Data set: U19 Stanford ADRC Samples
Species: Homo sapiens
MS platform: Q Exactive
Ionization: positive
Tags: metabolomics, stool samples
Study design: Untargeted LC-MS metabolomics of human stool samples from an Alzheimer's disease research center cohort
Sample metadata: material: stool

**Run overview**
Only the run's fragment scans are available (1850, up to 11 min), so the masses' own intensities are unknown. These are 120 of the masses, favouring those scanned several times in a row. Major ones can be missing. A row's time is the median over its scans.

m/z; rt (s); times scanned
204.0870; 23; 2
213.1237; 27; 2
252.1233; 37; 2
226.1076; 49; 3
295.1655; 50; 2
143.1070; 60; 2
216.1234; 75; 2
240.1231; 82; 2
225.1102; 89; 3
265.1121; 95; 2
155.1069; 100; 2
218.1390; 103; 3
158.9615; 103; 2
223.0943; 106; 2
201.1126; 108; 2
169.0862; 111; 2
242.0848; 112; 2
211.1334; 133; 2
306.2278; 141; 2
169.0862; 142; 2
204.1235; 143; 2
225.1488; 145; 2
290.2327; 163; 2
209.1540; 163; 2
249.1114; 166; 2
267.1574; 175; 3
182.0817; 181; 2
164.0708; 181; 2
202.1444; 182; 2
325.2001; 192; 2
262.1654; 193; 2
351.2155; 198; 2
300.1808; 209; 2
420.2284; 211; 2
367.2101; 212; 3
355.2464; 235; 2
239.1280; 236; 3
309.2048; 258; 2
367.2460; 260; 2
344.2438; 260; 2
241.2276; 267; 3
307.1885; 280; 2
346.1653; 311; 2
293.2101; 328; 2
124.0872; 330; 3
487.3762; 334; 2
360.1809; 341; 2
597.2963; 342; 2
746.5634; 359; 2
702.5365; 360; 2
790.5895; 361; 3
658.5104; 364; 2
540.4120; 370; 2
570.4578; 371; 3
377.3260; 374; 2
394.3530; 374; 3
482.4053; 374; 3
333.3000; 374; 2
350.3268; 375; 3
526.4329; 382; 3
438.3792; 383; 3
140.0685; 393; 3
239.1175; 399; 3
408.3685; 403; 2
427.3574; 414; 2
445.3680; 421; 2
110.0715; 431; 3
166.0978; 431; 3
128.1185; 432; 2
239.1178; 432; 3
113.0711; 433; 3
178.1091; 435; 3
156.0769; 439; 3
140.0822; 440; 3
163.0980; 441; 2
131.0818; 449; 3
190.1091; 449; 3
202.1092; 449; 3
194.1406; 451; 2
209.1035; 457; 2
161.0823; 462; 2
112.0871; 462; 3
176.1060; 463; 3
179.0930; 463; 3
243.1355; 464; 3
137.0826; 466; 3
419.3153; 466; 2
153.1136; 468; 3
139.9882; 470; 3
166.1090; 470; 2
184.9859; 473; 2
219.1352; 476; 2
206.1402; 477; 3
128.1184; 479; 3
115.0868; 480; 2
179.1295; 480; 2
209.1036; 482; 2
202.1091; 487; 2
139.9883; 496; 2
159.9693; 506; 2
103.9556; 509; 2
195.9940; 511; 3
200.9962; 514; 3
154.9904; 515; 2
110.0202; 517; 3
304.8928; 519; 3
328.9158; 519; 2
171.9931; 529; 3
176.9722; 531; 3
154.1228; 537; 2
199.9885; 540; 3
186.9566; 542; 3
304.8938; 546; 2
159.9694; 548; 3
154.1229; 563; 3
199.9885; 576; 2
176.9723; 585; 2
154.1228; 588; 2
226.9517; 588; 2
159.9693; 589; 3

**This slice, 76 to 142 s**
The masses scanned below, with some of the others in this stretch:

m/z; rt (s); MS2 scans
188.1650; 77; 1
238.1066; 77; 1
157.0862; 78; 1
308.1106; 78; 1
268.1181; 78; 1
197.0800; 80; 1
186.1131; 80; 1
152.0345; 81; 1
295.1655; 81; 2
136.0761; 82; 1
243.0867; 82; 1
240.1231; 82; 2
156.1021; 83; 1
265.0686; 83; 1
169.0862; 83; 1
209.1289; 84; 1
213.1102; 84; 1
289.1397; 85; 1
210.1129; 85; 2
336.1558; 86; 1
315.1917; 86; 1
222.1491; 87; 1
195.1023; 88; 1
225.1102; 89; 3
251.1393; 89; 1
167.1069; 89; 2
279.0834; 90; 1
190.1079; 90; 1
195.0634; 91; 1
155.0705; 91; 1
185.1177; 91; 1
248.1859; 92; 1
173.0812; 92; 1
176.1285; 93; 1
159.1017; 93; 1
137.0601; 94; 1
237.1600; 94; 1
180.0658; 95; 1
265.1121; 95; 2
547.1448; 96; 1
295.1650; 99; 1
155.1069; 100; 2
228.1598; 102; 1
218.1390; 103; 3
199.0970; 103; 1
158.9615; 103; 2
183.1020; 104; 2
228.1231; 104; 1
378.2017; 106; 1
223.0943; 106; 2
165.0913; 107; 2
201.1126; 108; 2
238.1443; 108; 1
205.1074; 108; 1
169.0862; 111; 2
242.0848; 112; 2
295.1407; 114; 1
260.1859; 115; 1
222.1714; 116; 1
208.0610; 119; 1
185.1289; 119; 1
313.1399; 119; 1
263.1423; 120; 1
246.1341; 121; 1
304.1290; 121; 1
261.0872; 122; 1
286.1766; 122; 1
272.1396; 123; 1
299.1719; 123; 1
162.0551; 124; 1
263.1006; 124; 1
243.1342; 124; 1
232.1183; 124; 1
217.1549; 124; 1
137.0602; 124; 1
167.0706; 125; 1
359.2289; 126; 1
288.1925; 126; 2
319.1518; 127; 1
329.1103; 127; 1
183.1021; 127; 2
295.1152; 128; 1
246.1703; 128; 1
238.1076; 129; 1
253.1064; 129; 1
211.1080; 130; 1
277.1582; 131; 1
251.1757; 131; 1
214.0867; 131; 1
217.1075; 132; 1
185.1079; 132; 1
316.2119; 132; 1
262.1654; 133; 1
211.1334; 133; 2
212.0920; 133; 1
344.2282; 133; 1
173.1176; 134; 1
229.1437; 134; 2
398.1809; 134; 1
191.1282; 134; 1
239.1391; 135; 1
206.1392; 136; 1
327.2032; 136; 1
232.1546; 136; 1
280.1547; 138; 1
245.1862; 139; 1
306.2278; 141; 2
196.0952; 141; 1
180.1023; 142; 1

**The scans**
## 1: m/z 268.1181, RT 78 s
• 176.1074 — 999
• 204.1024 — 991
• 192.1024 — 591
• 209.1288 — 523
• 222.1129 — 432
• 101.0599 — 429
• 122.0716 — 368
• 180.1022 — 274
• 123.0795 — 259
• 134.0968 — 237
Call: Ion formula C13H18NO5+; adduct and structure open.
Annotated peaks:
101.0599 C5H9O2+
134.0968 C9H12N+
176.1074 C11H14NO+ (loss of C2H4O4)
180.1022 C10H14NO2+ (loss of C3H4O3)
192.1024 C11H14NO2+ (loss of C2H4O3)
204.1024 C12H14NO2+ (loss of CH2O2 + H2O)
222.1129 C12H16NO3+ (loss of CH2O2)

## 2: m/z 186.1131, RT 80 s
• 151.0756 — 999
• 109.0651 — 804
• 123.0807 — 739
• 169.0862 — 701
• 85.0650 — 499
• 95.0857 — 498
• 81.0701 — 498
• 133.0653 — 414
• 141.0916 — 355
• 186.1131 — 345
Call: Ion formula C9H16NO3+; adduct and structure open.
Annotated peaks:
81.0701 C6H9+
85.0650 C5H9O+
95.0857 C7H11+ (loss of C2H5NO3)
109.0651 C7H9O+ (loss of C2H7NO2)
123.0807 C8H11O+ (loss of CH5NO2)
133.0653 C9H9O+ (loss of 2 H2O + NH3)
141.0916 C8H13O2+ (loss of CH3NO)
151.0756 C9H11O2+ (loss of H2O + NH3)
169.0862 C9H13O3+ (loss of NH3)
186.1131 C9H16NO3+ (precursor)

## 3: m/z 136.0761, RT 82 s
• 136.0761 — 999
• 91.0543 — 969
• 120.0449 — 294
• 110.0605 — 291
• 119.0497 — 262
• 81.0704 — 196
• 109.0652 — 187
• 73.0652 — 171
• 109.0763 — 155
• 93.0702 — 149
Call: Ion formula C8H10NO+; adduct and structure open. May be an in-source fragment.
Annotated peaks:
81.0704 C6H9+ (loss of C2HNO)
91.0543 C7H7+ (loss of CH3NO)
93.0702 C7H9+ (loss of HNCO)
109.0652 C7H9O+ (loss of HCN)
110.0605 C6H8NO+ (loss of C2H2)
119.0497 C8H7O+ (loss of NH3)
120.0449 C7H6NO+ (loss of CH4)
136.0761 C8H10NO+ (precursor)

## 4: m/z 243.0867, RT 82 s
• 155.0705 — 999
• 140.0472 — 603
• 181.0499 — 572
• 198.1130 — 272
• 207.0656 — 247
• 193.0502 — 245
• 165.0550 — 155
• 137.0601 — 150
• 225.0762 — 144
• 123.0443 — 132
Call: Likely formula C11H14O6 ([M+H]+, ion C11H15O6+).
Annotated peaks:
123.0443 C7H7O2+
137.0601 C8H9O2+
140.0472 C7H8O3+•
155.0705 C8H11O3+ (loss of C3H4O3)
165.0550 C9H9O3+ (loss of C2H6O3)
181.0499 C9H9O4+ (loss of C2H6O2)
193.0502 C10H9O4+
207.0656 C11H11O4+ (loss of 2 H2O)
225.0762 C11H13O5+ (loss of H2O)
Structure candidates for C11H14O6 [M+H]+, most likely first:
2,3-dihydroxy-1-(4-hydroxy-3,5-dimethoxyphenyl)propan-1-one, COc1cc(C(=O)C(O)CO)cc(OC)c1O (48%)
methyl 2-hydroxy-2-(4-hydroxy-3,5-dimethoxyphenyl)acetate, COC(=O)C(O)c1cc(OC)c(O)c(OC)c1 (4%)
none of these (48%)

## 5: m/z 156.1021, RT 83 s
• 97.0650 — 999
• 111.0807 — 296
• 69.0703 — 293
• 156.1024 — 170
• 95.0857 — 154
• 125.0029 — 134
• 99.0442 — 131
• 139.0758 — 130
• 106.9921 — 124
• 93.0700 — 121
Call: Ion formula C8H14NO2+; adduct and structure open.
Annotated peaks:
69.0703 C5H9+ (loss of C3H5NO2)
93.0700 C7H9+ (loss of CH5NO2)
95.0857 C7H11+ (loss of CH3NO2)
97.0650 C6H9O+ (loss of C2H5NO)
99.0442 C5H7O2+ (loss of C3H7N)
111.0807 C7H11O+ (loss of CH3NO)
139.0758 C8H11O2+ (loss of NH3)
156.1024 C8H14NO2+ (precursor)

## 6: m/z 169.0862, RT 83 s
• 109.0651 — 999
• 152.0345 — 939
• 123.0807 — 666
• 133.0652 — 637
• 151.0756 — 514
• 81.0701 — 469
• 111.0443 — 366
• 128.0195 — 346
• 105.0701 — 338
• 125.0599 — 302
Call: Likely formula C9H12O3 ([M+H]+, ion C9H13O3+).
Annotated peaks:
81.0701 C6H9+ (loss of C3H4O3)
105.0701 C8H9+ (loss of CH2O2 + H2O)
109.0651 C7H9O+ (loss of C2H4O2)
111.0443 C6H7O2+ (loss of C3H6O)
123.0807 C8H11O+ (loss of CH2O2)
125.0599 C7H9O2+ (loss of C2H4O)
133.0652 C9H9O+ (loss of 2 H2O)
151.0756 C9H11O2+ (loss of H2O)

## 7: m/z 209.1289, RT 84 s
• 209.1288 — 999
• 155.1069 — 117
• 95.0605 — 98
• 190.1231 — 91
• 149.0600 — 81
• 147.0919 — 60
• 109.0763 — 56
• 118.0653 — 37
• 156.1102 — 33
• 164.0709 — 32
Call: Ion formula C11H17N2O2+; adduct and structure open.
Annotated peaks:
95.0605 C5H7N2+
109.0763 C6H9N2+
118.0653 C8H8N+ (loss of C3H9NO2)
147.0919 C9H11N2+ (loss of C2H6O2)
149.0600 C9H9O2+ (loss of C2H8N2)
155.1069 C9H15O2+ (loss of C2H2N2)
164.0709 C9H10NO2+ (loss of C2H7N)
209.1288 C11H17N2O2+ (precursor)

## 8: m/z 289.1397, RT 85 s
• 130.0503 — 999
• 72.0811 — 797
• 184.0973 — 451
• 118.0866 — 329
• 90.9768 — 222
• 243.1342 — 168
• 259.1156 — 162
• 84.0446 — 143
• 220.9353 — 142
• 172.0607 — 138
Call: Likely formula C12H20N2O6 ([M+H]+, ion C12H21N2O6+).
Annotated peaks:
72.0811 C4H10N+
84.0446 C4H6NO+
118.0866 C5H12NO2+
130.0503 C5H8NO3+
172.0607 C7H10NO4+
184.0973 C9H14NO3+
243.1342 C11H19N2O4+ (loss of CH2O2)
Structure candidates for C12H20N2O6 [M+H]+, most likely first:
CC(=O)NC(CCC(=O)NC(C(=O)O)C(C)C)C(=O)O (in silico) (22%)
none of these (78%)

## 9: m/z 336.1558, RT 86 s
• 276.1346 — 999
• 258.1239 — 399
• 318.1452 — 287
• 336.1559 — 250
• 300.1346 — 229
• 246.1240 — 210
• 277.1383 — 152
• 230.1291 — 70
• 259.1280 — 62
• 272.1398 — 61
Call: Likely formula C16H21N3O5 ([M+H]+, ion C16H22N3O5+).
Annotated peaks:
230.1291 C13H16N3O+
246.1240 C13H16N3O2+ (loss of C3H6O3)
258.1239 C14H16N3O2+ (loss of C2H6O3)
272.1398 C15H18N3O2+ (loss of CH2O2 + H2O)
276.1346 C14H18N3O3+ (loss of C2H4O2)
300.1346 C16H18N3O3+ (loss of 2 H2O)
318.1452 C16H20N3O4+ (loss of H2O)
336.1559 C16H22N3O5+ (precursor)

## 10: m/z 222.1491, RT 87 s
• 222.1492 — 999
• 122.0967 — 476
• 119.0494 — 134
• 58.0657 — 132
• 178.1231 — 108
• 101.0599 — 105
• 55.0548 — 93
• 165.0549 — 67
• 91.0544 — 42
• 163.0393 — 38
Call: Ion formula C13H20NO2+; adduct and structure open.
Annotated peaks:
55.0548 C4H7+
58.0657 C3H8N+
91.0544 C7H7+
101.0599 C5H9O2+
119.0494 C8H7O+
122.0967 C8H12N+
178.1231 C11H16NO+ (loss of C2H4O)
222.1492 C13H20NO2+ (precursor)

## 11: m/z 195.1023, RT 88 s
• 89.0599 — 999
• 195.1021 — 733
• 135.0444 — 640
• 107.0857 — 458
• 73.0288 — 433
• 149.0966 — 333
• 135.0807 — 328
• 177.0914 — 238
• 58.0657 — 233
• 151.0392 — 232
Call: Ion formula C11H15O3+; adduct and structure open.
Annotated peaks:
73.0288 C3H5O2+
107.0857 C8H11+ (loss of C3H4O3)
135.0444 C8H7O2+ (loss of C3H8O)
135.0807 C9H11O+ (loss of C2H4O2)
149.0966 C10H13O+ (loss of CH2O2)
151.0392 C8H7O3+ (loss of C3H8)
177.0914 C11H13O2+ (loss of H2O)
195.1021 C11H15O3+ (precursor)

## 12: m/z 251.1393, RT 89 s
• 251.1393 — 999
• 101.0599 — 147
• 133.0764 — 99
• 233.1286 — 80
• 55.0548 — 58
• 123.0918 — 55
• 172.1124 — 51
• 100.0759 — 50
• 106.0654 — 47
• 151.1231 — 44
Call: Likely formula C13H18N2O3 ([M+H]+, ion C13H19N2O3+).
Annotated peaks:
55.0548 C4H7+
100.0759 C5H10NO+
101.0599 C5H9O2+
106.0654 C7H8N+
123.0918 C7H11N2+
133.0764 C8H9N2+
151.1231 C9H15N2+
172.1124 C12H14N+ (loss of CH5NO3)
233.1286 C13H17N2O2+ (loss of H2O)
251.1393 C13H19N2O3+ (precursor)

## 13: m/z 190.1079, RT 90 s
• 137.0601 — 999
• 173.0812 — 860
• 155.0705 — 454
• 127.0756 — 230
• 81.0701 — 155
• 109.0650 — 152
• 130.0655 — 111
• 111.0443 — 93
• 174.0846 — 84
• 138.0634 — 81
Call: Ion formula C8H16NO4+; adduct and structure open.
Annotated peaks:
81.0701 C6H9+
109.0650 C7H9O+
111.0443 C6H7O2+
127.0756 C7H11O2+ (loss of CH5NO2)
137.0601 C8H9O2+ (loss of 2 H2O + NH3)
155.0705 C8H11O3+ (loss of H2O + NH3)
173.0812 C8H13O4+ (loss of NH3)

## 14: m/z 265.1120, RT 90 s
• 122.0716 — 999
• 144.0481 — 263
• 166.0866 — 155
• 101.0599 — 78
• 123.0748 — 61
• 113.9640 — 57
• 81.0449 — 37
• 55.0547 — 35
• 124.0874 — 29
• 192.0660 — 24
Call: Ion formula C12H17N4OS+; adduct and structure open.
Annotated peaks:
122.0716 C6H8N3+
144.0481 C6H10NOS+

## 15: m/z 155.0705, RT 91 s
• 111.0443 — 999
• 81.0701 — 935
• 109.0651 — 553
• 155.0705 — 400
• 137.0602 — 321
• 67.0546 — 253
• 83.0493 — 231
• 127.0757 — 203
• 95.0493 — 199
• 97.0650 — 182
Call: Ion formula C8H11O3+; adduct and structure open.
Annotated peaks:
67.0546 C5H7+ (loss of C3H4O3)
81.0701 C6H9+ (loss of C2H2O3)
83.0493 C5H7O+ (loss of C3H4O2)
95.0493 C6H7O+ (loss of C2H4O2)
97.0650 C6H9O+ (loss of C2H2O2)
109.0651 C7H9O+ (loss of CH2O2)
111.0443 C6H7O2+ (loss of C2H4O)
127.0757 C7H11O2+ (loss of CO)
137.0602 C8H9O2+ (loss of H2O)
155.0705 C8H11O3+ (precursor)

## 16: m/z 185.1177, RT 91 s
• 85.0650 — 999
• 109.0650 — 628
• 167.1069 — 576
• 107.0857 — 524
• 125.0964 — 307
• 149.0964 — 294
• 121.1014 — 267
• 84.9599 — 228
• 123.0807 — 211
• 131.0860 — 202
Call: Ion formula C10H17O3+; adduct and structure open.
Annotated peaks:
85.0650 C5H9O+
107.0857 C8H11+ (loss of C2H6O3)
109.0650 C7H9O+ (loss of C3H8O2)
121.1014 C9H13+ (loss of CH2O2 + H2O)
123.0807 C8H11O+ (loss of C2H6O2)
125.0964 C8H13O+ (loss of C2H4O2)
131.0860 C10H11+ (loss of 3 H2O)
149.0964 C10H13O+ (loss of 2 H2O)
167.1069 C10H15O2+ (loss of H2O)

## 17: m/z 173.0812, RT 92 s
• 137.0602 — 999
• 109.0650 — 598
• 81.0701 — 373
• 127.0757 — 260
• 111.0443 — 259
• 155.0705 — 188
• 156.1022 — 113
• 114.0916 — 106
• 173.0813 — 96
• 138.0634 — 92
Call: Ion formula C8H13O4+; adduct and structure open.
Annotated peaks:
81.0701 C6H9+ (loss of C2H4O4)
109.0650 C7H9O+ (loss of CH2O2 + H2O)
111.0443 C6H7O2+ (loss of C2H6O2)
127.0757 C7H11O2+ (loss of CH2O2)
137.0602 C8H9O2+ (loss of 2 H2O)
155.0705 C8H11O3+ (loss of H2O)
173.0813 C8H13O4+ (precursor)

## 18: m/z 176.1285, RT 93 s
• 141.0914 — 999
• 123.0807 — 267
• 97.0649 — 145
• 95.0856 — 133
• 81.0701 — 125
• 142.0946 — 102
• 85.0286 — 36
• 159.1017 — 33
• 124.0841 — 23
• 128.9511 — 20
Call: Likely formula C8H14O3 ([M+NH4]+, ion C8H18NO3+).
Annotated peaks:
81.0701 C6H9+
95.0856 C7H11+
97.0649 C6H9O+
123.0807 C8H11O+ (loss of 2 H2O + NH3)
141.0914 C8H13O2+ (loss of H2O + NH3)

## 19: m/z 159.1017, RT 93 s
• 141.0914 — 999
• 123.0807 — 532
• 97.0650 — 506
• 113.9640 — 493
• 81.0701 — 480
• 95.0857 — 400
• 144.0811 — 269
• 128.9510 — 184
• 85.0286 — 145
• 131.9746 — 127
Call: Elutes with scan 18, and together they fit one molecule, C8H14O3, as [M+NH4]+ there and [M+H]+ here. That would make the ion C8H15O3+.
Annotated peaks:
81.0701 C6H9+ (loss of C2H6O3)
85.0286 C4H5O2+ (loss of C4H10O)
95.0857 C7H11+ (loss of CH2O2 + H2O)
97.0650 C6H9O+ (loss of C2H6O2)
123.0807 C8H11O+ (loss of 2 H2O)
141.0914 C8H13O2+ (loss of H2O)

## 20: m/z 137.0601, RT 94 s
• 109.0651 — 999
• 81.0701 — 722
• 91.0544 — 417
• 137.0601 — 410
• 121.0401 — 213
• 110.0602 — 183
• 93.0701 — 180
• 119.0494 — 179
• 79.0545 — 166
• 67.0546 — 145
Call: Ion formula C8H9O2+; adduct and structure open.
Annotated peaks:
67.0546 C5H7+ (loss of C3H2O2)
79.0545 C6H7+ (loss of C2H2O2)
81.0701 C6H9+ (loss of C2O2)
91.0544 C7H7+ (loss of CH2O2)
93.0701 C7H9+ (loss of CO2)
109.0651 C7H9O+ (loss of CO)
119.0494 C8H7O+ (loss of H2O)
137.0601 C8H9O2+ (precursor)

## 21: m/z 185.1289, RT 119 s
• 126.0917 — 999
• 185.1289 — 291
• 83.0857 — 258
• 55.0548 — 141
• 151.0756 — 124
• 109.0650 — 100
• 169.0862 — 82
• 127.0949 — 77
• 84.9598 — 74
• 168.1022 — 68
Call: Likely formula C9H16N2O2 ([M+H]+, ion C9H17N2O2+).
Annotated peaks:
55.0548 C4H7+
83.0857 C6H11+
109.0650 C7H9O+ (loss of C2H8N2O)
126.0917 C7H12NO+ (loss of C2H5NO)
168.1022 C9H14NO2+ (loss of NH3)
185.1289 C9H17N2O2+ (precursor)

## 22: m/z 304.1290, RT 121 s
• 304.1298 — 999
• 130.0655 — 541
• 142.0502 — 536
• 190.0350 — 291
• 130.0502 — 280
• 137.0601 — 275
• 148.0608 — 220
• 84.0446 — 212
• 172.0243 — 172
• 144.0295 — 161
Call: Fragments with one fitting formula: 148.0608 C5H10NO4+, 144.0295 C5H6NO4+, 142.0502 C6H8NO3+, 137.0601 C8H9O2+, 130.0655 C9H8N+, 130.0502 C5H8NO3+, 84.0446 C4H6NO+.

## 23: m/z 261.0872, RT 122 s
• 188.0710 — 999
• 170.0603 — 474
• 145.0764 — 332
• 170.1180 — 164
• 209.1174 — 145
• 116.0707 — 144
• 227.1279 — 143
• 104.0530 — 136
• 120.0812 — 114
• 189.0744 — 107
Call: Tentative composition C13H13N2O4+.
Annotated peaks:
120.0812 C8H10N+
145.0764 C9H9N2+
170.0603 C11H8NO+ (loss of C2H5NO3)
188.0710 C11H10NO2+ (loss of C2H3NO2)
Structure candidates for C13H12N2O4 [M+H]+, most likely first:
O=C(O)C1Cc2c([nH]c3ccccc23)C(C(=O)O)N1 (19%)
O=CC(=O)NC(Cc1c[nH]c2ccccc12)C(=O)O (in silico) (5%)
none of these (76%)

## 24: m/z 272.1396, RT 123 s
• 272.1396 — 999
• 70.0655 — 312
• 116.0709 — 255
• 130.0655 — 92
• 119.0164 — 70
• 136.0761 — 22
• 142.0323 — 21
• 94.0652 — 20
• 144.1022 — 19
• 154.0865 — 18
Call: Tentative composition C15H18N3O2+.
Annotated peaks:
70.0655 C4H8N+
94.0652 C6H8N+
116.0709 C5H10NO2+
130.0655 C9H8N+
136.0761 C8H10NO+
144.1022 C7H14NO2+
154.0865 C8H12NO2+
272.1396 C15H18N3O2+ (precursor)

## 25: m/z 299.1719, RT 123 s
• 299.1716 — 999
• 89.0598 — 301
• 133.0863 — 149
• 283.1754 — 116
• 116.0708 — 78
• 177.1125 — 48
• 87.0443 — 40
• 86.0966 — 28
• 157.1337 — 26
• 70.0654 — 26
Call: Tentative composition C13H23N4O4+. This spectrum alone may not be enough to confirm it.
Annotated peaks:
70.0654 C4H8N+
86.0966 C5H12N+
87.0443 C4H7O2+
89.0598 C4H9O2+
116.0708 C5H10NO2+
133.0863 C6H13O3+
157.1337 C8H17N2O+
177.1125 C8H17O4+
299.1716 C13H23N4O4+ (precursor)

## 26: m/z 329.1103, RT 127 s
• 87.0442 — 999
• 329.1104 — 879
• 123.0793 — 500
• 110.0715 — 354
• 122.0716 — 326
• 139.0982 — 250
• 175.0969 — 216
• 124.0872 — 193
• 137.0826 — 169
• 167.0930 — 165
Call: Candidate ion formulas, none certain: C12H17N4O7+, score 0.10. Fragments with one fitting formula: 167.0930 C7H11N4O+, 139.0982 C6H11N4+, 137.0826 C6H9N4+, 124.0872 C6H10N3+, 122.0716 C6H8N3+, 110.0715 C5H8N3+, 87.0442 C4H7O2+.

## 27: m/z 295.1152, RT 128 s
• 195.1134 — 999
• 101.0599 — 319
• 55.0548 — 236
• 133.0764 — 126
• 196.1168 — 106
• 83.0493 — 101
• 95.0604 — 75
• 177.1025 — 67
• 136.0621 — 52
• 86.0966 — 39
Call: Likely formula C11H14N6O4 ([M+H]+, ion C11H15N6O4+). A better scan would help confirm this.
Annotated peaks:
55.0548 C4H7+
83.0493 C5H7O+
95.0604 C5H7N2+
101.0599 C5H9O2+
133.0764 C8H9N2+
136.0621 C5H6N5+

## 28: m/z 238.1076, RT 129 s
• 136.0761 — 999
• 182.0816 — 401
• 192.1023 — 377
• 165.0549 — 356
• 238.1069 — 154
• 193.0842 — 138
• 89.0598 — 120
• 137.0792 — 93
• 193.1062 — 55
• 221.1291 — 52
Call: Level 3: C12H15NO4 | [M+H]+ | C(=O)(O)C(Cc1ccc(O)cc1)NC(=O)CC or isomer.
Annotated peaks:
89.0598 C4H9O2+
136.0761 C8H10NO+
165.0549 C9H9O3+ (loss of C3H7NO)
182.0816 C9H12NO3+ (loss of C3H4O)
192.1023 C11H14NO2+ (loss of CH2O2)
238.1069 C12H16NO4+ (precursor)

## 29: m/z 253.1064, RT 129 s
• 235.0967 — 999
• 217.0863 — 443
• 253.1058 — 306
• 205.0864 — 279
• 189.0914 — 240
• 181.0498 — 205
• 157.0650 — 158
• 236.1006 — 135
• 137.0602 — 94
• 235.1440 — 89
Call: Likely formula C13H16O5 ([M+H]+, ion C13H17O5+).
Annotated peaks:
137.0602 C8H9O2+
157.0650 C11H9O+
181.0498 C9H9O4+ (loss of C4H8O)
189.0914 C12H13O2+ (loss of CH2O2 + H2O)
205.0864 C12H13O3+ (loss of CH4O2)
217.0863 C13H13O3+ (loss of 2 H2O)
235.0967 C13H15O4+ (loss of H2O)
253.1058 C13H17O5+ (precursor)

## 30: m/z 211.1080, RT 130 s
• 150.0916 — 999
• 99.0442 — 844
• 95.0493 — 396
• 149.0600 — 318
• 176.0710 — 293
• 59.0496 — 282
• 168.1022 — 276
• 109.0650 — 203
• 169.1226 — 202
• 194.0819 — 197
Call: Likely formula C10H14N2O3 ([M+H]+, ion C10H15N2O3+).
Annotated peaks:
59.0496 C3H7O+
95.0493 C6H7O+
99.0442 C5H7O2+
109.0650 C7H9O+
149.0600 C9H9O2+ (loss of CH6N2O)
150.0916 C9H12NO+ (loss of CH3NO2)
168.1022 C9H14NO2+ (loss of HNCO)
176.0710 C10H10NO2+ (loss of H2O + NH3)
194.0819 C10H12NO3+ (loss of NH3)

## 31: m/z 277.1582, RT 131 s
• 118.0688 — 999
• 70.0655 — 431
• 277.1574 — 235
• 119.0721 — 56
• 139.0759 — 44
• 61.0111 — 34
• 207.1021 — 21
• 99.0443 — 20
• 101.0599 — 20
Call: Level 3: related to the [M+H]+ ion of Met-Leu, CSCCC(N)C(=O)NC(CC(C)C)C(=O)O, with +CH2 (+14.0157 Da). Ion C12H25N2O3S+, neutral C12H24N2O3S. Likely change: one more CH2 (methylated form or homolog). The formula is firmer than the structure.
Annotated peaks:
61.0111 C2H5S+
70.0655 C4H8N+
118.0688 C5H12NS+
277.1574 C12H25N2O3S+ (precursor)

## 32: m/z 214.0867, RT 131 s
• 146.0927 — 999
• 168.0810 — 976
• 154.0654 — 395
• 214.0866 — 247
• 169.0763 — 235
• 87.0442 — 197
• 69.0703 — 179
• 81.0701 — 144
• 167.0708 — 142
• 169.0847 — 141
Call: Tentative composition C13H12NO2+. A better scan would help confirm this.

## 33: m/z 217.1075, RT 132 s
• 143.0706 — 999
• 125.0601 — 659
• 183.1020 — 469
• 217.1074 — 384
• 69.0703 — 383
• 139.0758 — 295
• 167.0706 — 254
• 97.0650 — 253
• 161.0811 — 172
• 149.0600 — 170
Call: Ion formula C10H17O5+; adduct and structure open.
Annotated peaks:
69.0703 C5H9+
97.0650 C6H9O+
125.0601 C7H9O2+ (loss of C3H8O3)
139.0758 C8H11O2+ (loss of C2H6O3)
143.0706 C7H11O3+ (loss of C3H6O2)
149.0600 C9H9O2+
161.0811 C7H13O4+ (loss of C3H4O)
167.0706 C9H11O3+
217.1074 C10H17O5+ (precursor)

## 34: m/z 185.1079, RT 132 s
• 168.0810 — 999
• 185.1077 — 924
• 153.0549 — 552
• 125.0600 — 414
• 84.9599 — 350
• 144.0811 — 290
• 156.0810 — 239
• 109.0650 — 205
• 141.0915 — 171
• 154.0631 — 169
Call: Likely formula C12H12N2 ([M+H]+, ion C12H13N2+).

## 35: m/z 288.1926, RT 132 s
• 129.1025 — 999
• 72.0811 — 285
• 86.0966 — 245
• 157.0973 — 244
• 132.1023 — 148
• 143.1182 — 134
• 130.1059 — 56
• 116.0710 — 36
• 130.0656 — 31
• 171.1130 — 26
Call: Likely formula C13H25N3O4 ([M+H]+, ion C13H26N3O4+). Class: Carboxylic acids and derivatives.
Annotated peaks:
72.0811 C4H10N+
86.0966 C5H12N+
129.1025 C6H13N2O+
132.1023 C6H14NO2+
143.1182 C7H15N2O+
157.0973 C7H13N2O2+
Structure candidates for C13H25N3O4 [M+H]+, most likely first:
Gly-Val-Leu, CC(C)CC(NC(=O)C(NC(=O)CN)C(C)C)C(=O)O (32%)
Gly-Val-Ile, CCC(C)C(NC(=O)C(NC(=O)CN)C(C)C)C(=O)O (7%)
none of these (61%)

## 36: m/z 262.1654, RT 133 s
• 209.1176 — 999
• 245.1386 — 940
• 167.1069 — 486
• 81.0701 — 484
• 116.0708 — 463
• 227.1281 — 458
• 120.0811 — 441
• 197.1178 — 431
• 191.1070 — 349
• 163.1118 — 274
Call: Ion formula C12H24NO5+; adduct and structure open.
Annotated peaks:
81.0701 C6H9+
163.1118 C11H15O+
167.1069 C10H15O2+
191.1070 C12H15O2+
197.1178 C11H17O3+
209.1176 C12H17O3+ (loss of 2 H2O + NH3)
227.1281 C12H19O4+ (loss of H2O + NH3)
245.1386 C12H21O5+ (loss of NH3)

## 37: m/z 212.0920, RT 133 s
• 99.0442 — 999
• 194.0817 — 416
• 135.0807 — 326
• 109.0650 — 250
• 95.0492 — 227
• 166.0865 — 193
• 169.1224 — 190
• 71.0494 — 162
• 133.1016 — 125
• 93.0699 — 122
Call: Likely formula C10H13NO4 ([M+H]+, ion C10H14NO4+).
Annotated peaks:
71.0494 C4H7O+
93.0699 C7H9+
95.0492 C6H7O+
99.0442 C5H7O2+
109.0650 C7H9O+
135.0807 C9H11O+ (loss of CH3NO3)
166.0865 C9H12NO2+ (loss of CH2O2)
194.0817 C10H12NO3+ (loss of H2O)

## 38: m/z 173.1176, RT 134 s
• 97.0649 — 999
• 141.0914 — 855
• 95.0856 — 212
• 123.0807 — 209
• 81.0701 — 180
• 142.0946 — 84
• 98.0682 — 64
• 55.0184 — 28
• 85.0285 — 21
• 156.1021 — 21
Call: Likely formula C9H16O3 ([M+H]+, ion C9H17O3+).
Annotated peaks:
81.0701 C6H9+ (loss of C3H8O3)
95.0856 C7H11+ (loss of C2H6O3)
97.0649 C6H9O+ (loss of C3H8O2)
123.0807 C8H11O+
141.0914 C8H13O2+ (loss of CH4O)
Structure candidates for C9H16O3 [M+H]+, most likely first:
methyl 3-(oxan-3-yl)propanoate, COC(=O)CCC1CCCOC1 (11%)
none of these (89%)

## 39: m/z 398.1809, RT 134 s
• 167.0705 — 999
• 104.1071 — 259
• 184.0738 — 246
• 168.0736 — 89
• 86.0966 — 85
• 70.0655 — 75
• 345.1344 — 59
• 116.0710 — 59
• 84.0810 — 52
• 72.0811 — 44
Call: Ion formula C19H28NO8+; adduct and structure open.
Annotated peaks:
167.0705 C9H11O3+
345.1344 C19H21O6+ (loss of 2 H2O + NH3)

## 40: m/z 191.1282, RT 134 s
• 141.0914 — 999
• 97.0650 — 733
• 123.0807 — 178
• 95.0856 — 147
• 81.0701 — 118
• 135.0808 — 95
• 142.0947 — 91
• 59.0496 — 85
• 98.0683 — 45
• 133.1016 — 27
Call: Likely formula C9H18O4 ([M+H]+, ion C9H19O4+).
Annotated peaks:
59.0496 C3H7O+
81.0701 C6H9+
95.0856 C7H11+
97.0650 C6H9O+
123.0807 C8H11O+
141.0914 C8H13O2+
Structure candidates for C9H18O4 [M+H]+, most likely first:
2-(methoxymethyl)-4,6-dimethyloxane-3,5-diol, COCC1OC(C)C(O)C(C)C1O (4%)
methyl (6S)-6,8-dihydroxyoctanoate, COC(=O)CCCCC(O)CCO (4%)
2-(methoxymethyl)-5,6-dimethyloxane-3,4-diol, COCC1OC(C)C(C)C(O)C1O (4%)
none of these (88%)

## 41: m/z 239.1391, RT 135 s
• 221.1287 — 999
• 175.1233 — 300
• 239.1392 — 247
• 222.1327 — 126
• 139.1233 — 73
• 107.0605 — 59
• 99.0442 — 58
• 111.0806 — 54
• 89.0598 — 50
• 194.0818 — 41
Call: Likely formula C12H18N2O3 ([M+H]+, ion C12H19N2O3+).
Annotated peaks:
99.0442 C5H7O2+
107.0605 C6H7N2+
111.0806 C7H11O+
139.1233 C8H15N2+
175.1233 C11H15N2+ (loss of CH2O2 + H2O)
194.0818 C10H12NO3+ (loss of C2H7N)
221.1287 C12H17N2O2+ (loss of H2O)
239.1392 C12H19N2O3+ (precursor)

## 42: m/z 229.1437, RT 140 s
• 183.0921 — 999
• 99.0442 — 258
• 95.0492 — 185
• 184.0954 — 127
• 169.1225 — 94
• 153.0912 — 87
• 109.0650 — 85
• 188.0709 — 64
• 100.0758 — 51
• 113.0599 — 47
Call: Likely formula C12H20O4 ([M+H]+, ion C12H21O4+).

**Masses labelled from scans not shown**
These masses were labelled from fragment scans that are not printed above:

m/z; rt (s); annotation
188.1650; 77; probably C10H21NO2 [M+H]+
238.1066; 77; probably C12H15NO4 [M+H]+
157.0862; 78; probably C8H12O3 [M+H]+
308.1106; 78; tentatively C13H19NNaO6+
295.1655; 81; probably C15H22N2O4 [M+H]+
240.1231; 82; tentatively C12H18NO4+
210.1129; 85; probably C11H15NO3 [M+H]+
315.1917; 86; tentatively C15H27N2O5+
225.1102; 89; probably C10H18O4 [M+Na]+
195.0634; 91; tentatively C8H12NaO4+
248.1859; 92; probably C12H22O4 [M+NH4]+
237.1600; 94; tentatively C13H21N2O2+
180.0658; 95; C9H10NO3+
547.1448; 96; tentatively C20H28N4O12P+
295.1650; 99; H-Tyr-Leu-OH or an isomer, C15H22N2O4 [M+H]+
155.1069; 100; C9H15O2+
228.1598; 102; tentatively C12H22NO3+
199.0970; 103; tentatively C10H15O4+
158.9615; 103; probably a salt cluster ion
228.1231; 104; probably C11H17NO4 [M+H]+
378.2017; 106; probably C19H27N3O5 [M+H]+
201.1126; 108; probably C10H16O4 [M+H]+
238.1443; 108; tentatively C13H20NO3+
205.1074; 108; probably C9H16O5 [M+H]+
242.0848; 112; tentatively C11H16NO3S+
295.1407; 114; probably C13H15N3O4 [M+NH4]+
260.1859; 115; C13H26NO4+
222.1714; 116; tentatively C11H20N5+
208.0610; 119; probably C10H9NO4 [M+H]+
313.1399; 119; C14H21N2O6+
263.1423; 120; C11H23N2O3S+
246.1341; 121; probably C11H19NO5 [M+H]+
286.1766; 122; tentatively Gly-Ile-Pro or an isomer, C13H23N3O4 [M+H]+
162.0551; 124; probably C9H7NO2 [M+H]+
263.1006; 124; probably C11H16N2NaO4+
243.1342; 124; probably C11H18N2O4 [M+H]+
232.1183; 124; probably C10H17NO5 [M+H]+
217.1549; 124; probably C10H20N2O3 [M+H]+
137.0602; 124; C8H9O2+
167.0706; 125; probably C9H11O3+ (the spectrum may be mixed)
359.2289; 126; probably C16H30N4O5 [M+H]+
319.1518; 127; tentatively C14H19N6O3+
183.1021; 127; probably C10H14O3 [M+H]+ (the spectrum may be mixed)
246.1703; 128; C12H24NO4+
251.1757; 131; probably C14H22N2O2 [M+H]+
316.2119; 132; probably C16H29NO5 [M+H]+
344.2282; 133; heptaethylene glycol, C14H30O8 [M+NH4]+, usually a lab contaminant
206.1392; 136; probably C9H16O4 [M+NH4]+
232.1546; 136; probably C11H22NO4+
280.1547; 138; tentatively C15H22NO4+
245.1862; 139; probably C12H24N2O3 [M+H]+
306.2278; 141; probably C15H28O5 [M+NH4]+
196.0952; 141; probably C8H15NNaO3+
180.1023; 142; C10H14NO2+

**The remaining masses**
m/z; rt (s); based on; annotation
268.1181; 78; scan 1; C13H18NO5+
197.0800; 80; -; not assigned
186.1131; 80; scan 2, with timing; probably [M+NH4]+ of the molecule that gives 169.0862 (C9H12O3)
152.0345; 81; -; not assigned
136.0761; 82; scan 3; C8H10NO+
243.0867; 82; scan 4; probably C11H14O6 [M+H]+
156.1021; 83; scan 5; C8H14NO2+
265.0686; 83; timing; probably [M+Na]+ of the molecule that gives 243.0867 (C11H14O6)
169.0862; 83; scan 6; probably C9H12O3 [M+H]+
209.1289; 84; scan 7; C11H17N2O2+
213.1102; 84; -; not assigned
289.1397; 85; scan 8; probably C12H20N2O6 [M+H]+
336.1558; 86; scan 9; probably C16H21N3O5 [M+H]+
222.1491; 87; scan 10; C13H20NO2+
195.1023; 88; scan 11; C11H15O3+
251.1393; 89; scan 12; probably C13H18N2O3 [M+H]+
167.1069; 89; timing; probably [M+H-2H2O]+ of the molecule that gives 225.1102 (C10H18O4)
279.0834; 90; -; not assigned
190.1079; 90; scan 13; C8H16NO4+
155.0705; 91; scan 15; C8H11O3+
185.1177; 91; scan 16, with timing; probably [M+H-H2O]+ of the molecule that gives 225.1102 (C10H18O4)
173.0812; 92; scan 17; C8H13O4+
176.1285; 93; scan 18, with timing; probably [M+NH4]+ of the molecule that gives 159.1017 (C8H14O3)
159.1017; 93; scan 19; probably C8H14O3 [M+H]+
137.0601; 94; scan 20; C8H9O2+
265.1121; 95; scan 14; C12H17N4OS+
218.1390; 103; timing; probably [M+NH4]+ of the molecule that gives 201.1126 (C10H16O4)
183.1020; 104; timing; probably [M+H-H2O]+ of the molecule that gives 201.1126 (C10H16O4)
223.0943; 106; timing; probably [M+Na]+ of the molecule that gives 201.1126 (C10H16O4)
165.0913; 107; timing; probably [M+H-2H2O]+ of the molecule that gives 201.1126 (C10H16O4)
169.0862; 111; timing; probably [M+H-2H2O]+ of the molecule that gives 205.1074 (C9H16O5)
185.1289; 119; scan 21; probably C9H16N2O2 [M+H]+
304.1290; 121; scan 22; not assigned
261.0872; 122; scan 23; tentatively C13H13N2O4+
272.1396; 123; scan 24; tentatively C15H18N3O2+
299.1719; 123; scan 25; tentatively C13H23N4O4+
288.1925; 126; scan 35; probably C13H25N3O4 [M+H]+
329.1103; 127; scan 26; not assigned
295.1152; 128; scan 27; probably C11H14N6O4 [M+H]+
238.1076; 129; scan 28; tentatively CCC(=O)NC(Cc1ccc(O)cc1)C(=O)O or an isomer, C12H15NO4 [M+H]+
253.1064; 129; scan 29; probably C13H16O5 [M+H]+
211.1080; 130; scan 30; probably C10H14N2O3 [M+H]+
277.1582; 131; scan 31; probably C12H24N2O3S [M+H]+
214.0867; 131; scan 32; tentatively C13H12NO2+
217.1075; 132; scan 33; C10H17O5+
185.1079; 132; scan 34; probably C12H12N2 [M+H]+
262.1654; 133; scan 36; C12H24NO5+
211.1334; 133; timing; probably [M+H-H2O]+ of the molecule that gives 229.1437 (C12H20O4)
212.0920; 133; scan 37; probably C10H13NO4 [M+H]+
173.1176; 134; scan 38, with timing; probably [M+H-H2O]+ of the molecule that gives 191.1282 (C9H18O4)
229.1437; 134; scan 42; probably C12H20O4 [M+H]+
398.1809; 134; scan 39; C19H28NO8+
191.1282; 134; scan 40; probably C9H18O4 [M+H]+
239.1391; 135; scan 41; probably C12H18N2O3 [M+H]+
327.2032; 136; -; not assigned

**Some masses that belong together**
- At 82 s, 2 masses probably come from one molecule, C11H14O6: 243.0867 [M+H]+ and 265.0686 [M+Na]+.
- At 83 s, 2 masses probably come from one molecule, C9H12O3: 169.0862 [M+H]+ and 186.1131 [M+NH4]+.
- At 89 s, 3 masses probably come from one molecule, C10H18O4: 225.1102 [M+Na]+, 185.1177 [M+H-H2O]+ and 167.1069 [M+H-2H2O]+.
- At 93 s, 2 masses probably come from one molecule, C8H14O3: 159.1017 [M+H]+ and 176.1285 [M+NH4]+.
- At 108 s, 5 masses probably come from one molecule, C10H16O4: 201.1126 [M+H]+, 223.0943 [M+Na]+, 218.1390 [M+NH4]+, 183.1020 [M+H-H2O]+ and 165.0913 [M+H-2H2O]+.
- At 108 s, 2 masses probably come from one molecule, C9H16O5: 205.1074 [M+H]+ and 169.0862 [M+H-2H2O]+.
- At 134 s, 2 masses probably come from one molecule, C12H20O4: 229.1437 [M+H]+ and 211.1334 [M+H-H2O]+.
- At 134 s, 2 masses probably come from one molecule, C9H18O4: 191.1282 [M+H]+ and 173.1176 [M+H-H2O]+.